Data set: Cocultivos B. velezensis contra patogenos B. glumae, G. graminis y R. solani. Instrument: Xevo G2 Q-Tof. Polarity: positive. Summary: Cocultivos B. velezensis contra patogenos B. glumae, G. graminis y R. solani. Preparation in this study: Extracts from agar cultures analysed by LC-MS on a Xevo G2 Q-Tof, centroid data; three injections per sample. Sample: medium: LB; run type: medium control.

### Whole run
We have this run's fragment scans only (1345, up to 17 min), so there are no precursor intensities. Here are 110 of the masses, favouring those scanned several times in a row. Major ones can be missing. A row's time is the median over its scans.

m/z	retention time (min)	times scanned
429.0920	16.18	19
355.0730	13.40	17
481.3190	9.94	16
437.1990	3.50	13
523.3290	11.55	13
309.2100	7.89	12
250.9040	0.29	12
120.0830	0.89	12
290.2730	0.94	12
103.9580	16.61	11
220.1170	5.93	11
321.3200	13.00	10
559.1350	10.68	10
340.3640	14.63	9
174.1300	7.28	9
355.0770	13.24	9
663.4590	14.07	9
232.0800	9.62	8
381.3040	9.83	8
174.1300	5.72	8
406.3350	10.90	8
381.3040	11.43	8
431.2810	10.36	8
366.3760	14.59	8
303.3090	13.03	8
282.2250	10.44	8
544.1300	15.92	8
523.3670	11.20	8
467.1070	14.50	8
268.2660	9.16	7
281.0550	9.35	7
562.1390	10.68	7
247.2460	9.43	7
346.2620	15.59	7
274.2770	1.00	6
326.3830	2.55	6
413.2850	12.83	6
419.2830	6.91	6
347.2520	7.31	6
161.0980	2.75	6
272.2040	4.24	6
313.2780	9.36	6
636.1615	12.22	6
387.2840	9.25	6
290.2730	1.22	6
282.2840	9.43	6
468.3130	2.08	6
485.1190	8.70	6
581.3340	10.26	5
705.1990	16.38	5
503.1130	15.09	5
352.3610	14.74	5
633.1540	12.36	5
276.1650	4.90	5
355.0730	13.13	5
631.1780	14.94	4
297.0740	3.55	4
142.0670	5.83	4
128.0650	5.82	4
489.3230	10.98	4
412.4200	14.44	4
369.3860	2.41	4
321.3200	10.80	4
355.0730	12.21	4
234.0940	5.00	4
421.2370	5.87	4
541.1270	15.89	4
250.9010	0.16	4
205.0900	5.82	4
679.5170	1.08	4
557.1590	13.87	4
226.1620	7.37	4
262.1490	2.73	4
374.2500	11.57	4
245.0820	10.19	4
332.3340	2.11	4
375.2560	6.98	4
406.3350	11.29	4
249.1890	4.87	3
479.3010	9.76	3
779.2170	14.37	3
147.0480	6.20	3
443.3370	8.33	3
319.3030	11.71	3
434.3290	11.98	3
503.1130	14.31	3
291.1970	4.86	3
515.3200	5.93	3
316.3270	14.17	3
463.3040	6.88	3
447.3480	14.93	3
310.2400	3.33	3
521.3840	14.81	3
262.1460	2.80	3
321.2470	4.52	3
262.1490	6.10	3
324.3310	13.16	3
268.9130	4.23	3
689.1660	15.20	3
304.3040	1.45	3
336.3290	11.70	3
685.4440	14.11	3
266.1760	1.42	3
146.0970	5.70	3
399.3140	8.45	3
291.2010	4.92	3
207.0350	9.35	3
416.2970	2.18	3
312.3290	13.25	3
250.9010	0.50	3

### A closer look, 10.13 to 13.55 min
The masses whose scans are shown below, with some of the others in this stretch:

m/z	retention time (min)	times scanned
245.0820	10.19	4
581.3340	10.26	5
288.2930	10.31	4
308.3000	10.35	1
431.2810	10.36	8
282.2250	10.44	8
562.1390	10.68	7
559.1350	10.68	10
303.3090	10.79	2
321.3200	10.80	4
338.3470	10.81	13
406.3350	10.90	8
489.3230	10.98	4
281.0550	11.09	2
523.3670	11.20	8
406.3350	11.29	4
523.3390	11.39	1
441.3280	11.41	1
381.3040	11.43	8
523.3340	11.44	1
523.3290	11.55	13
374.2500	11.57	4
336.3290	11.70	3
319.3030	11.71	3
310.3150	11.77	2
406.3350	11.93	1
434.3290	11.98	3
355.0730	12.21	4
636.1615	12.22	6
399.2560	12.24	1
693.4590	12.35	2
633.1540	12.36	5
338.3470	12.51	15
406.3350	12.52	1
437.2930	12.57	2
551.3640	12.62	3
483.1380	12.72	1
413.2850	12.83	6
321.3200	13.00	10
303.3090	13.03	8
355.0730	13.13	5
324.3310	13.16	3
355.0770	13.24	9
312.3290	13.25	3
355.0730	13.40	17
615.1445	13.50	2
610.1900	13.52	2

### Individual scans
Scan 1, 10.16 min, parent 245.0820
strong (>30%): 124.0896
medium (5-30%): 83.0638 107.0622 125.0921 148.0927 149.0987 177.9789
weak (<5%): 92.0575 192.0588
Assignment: Tentative formulas, best first: C14H13O4+, score 0.24.

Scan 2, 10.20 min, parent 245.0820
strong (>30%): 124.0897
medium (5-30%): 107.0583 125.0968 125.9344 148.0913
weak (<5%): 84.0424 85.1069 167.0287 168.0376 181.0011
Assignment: Tentative formulas, best first: C14H13O4+, score 0.28.

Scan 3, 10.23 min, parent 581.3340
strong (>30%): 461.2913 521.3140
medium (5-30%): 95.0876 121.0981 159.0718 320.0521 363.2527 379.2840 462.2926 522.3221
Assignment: Likely formula C29H50O10 ([M+Na]+, ion C29H50NaO10+). This scan alone may not settle the call.
Peak assignments: 379.2840 = C21H40NaO4+; 363.2527 = C20H36NaO4+

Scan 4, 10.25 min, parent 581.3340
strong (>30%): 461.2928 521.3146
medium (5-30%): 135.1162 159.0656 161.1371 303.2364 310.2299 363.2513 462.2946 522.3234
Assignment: Likely formula C29H50O10 ([M+Na]+, ion C29H50NaO10+).
Peak assignments: 461.2928 = C27H41O6+; 159.0656 = C7H11O4+

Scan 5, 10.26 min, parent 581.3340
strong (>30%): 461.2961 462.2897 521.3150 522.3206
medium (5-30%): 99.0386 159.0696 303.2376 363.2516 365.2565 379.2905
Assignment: Composition C29H50NaO10+; not identified further. This scan alone may not settle the call.

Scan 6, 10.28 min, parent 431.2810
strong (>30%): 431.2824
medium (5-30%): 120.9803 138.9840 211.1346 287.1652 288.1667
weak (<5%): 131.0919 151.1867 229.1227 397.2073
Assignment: Unknown.

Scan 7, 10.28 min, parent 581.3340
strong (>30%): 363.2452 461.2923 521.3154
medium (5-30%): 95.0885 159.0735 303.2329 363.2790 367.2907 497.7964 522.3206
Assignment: Likely formula C29H50O10 ([M+Na]+, ion C29H50NaO10+). This scan alone may not settle the call.
Peak assignments: 521.3154 = C29H45O8+

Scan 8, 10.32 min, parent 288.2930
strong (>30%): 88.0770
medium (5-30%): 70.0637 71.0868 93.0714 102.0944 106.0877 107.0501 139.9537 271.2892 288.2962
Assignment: Tentative composition C17H38NO2+.
Peak assignments: 93.0714 = C7H9+; 71.0868 = C5H11+

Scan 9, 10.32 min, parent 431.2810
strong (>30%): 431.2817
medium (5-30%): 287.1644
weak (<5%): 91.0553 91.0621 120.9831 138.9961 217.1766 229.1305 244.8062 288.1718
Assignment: Tentative composition C24H40NaO5+.
Peak assignments: 431.2817 = C24H40NaO5+ (precursor); 287.1644 = C16H24NaO3+; 91.0553 = C7H7+

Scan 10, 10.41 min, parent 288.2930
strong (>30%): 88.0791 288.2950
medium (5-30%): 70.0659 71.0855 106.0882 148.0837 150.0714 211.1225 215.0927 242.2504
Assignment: Tentative composition C17H38NO2+. Some main peaks are unassigned, so the spectrum may be mixed.

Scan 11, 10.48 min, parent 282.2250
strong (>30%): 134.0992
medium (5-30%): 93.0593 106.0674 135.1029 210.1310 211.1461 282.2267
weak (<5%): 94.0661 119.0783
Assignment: Tentative composition C20H28N+. This scan alone may not settle the call. Some main peaks are unassigned, so the spectrum may be mixed.

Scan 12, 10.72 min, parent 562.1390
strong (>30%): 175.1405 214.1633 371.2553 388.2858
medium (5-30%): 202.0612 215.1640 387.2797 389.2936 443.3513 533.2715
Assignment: Unknown.

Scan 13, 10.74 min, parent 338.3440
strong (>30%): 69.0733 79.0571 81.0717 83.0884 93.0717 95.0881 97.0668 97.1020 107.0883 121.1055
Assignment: Composition C22H44NO+; not identified further. Some main peaks are unassigned, so the spectrum may be mixed.

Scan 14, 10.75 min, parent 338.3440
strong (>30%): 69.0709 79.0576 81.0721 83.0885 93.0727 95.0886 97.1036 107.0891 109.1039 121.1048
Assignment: Composition C22H44NO+; not identified further. Some main peaks are unassigned, so the spectrum may be mixed.

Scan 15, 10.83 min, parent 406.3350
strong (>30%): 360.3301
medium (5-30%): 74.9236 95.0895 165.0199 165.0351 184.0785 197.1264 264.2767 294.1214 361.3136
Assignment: Composition C25H44NO3+; not identified further.
Peak assignments: 361.3136 = C24H41O2+ (CH3NO lost); 360.3301 = C24H42NO+ (CH2O2 lost)

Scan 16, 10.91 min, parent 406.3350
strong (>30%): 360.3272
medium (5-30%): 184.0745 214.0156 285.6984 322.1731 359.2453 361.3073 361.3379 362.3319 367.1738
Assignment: Composition C25H44NO3+; not identified further.
Peak assignments: 361.3379 = C24H43NO+•; 360.3272 = C24H42NO+ (CH2O2 lost)

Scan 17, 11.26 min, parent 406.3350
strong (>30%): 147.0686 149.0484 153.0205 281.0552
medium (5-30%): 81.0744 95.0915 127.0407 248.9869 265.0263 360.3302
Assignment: Composition C25H44NO3+; not identified further.
Candidates for C25H43NO3 [M+H]+, with the chance of each: Minaxolone, CCOC1CC2(C)C(CCC3C4CCC(C(C)=O)C4(C)CC(N(C)C)C32)CC1O (0.24); none of these (0.76)
Peak assignments: 360.3302 = C24H42NO+ (CH2O2 lost); 149.0484 = C8H7NO2+•; 147.0686 = C9H9NO+•; 127.0407 = C6H7O3+

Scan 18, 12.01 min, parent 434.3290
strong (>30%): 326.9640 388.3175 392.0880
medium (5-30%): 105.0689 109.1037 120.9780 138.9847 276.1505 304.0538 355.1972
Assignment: Tentative composition C26H44NO4+. Some main peaks are unassigned, so the spectrum may be mixed.

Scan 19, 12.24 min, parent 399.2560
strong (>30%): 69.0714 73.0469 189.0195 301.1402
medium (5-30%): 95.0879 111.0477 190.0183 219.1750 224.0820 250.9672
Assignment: Tentative composition C25H35O4+. Some main peaks are unassigned, so the spectrum may be mixed.

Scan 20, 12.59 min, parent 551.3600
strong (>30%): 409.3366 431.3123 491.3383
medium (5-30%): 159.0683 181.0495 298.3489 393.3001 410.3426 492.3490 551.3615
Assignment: Mass differences fit C2H4O2 to 491.3383.

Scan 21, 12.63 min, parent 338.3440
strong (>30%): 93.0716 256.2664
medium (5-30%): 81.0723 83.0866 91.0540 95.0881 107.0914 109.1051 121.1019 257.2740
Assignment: Composition C22H44NO+; not identified further.
Peak assignments: 256.2664 = C16H34NO+ (C6H10 lost); 121.1019 = C9H13+; 91.0540 = C7H7+; 83.0866 = C6H11+

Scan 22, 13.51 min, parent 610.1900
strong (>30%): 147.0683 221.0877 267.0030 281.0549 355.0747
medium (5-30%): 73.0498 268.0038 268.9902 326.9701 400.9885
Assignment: Reads as siloxane background ion.

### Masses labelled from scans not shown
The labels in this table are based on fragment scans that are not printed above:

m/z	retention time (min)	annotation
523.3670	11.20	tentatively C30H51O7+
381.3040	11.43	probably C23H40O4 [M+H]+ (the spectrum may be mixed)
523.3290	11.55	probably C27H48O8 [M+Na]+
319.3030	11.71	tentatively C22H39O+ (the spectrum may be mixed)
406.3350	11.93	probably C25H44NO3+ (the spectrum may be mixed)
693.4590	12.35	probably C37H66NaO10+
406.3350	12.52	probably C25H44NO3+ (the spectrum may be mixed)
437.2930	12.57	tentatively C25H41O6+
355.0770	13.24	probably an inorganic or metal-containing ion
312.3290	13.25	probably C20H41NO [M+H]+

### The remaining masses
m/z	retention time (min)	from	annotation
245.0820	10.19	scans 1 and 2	no label
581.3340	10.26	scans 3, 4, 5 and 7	probably C29H50O10 [M+Na]+
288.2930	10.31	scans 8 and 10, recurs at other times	tentatively C17H38NO2+ (perhaps background, or a peak's tail)
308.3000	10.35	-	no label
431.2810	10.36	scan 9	tentatively C24H40NaO5+
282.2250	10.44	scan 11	tentatively C20H28N+ (the spectrum may be mixed)
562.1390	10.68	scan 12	no label
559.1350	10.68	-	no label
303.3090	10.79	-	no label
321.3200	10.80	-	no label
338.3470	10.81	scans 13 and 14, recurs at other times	probably C22H44NO+ (the spectrum may be mixed) (perhaps background, or a peak's tail)
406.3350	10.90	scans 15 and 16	C25H44NO3+
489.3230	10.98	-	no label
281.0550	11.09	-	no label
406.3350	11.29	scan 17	C25H44NO3+
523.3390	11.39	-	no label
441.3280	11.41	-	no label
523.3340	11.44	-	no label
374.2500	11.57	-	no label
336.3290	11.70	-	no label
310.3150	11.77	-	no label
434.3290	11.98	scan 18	tentatively C26H44NO4+ (the spectrum may be mixed)
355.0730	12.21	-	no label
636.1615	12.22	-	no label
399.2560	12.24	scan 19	tentatively C25H35O4+ (the spectrum may be mixed)
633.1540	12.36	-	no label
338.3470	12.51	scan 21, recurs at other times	C22H44NO+ (perhaps background, or a peak's tail)
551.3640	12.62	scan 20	no label
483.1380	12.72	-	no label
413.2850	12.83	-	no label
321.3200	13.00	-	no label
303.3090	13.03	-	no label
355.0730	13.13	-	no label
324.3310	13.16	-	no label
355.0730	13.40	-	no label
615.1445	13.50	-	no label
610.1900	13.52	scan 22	probably a siloxane background ion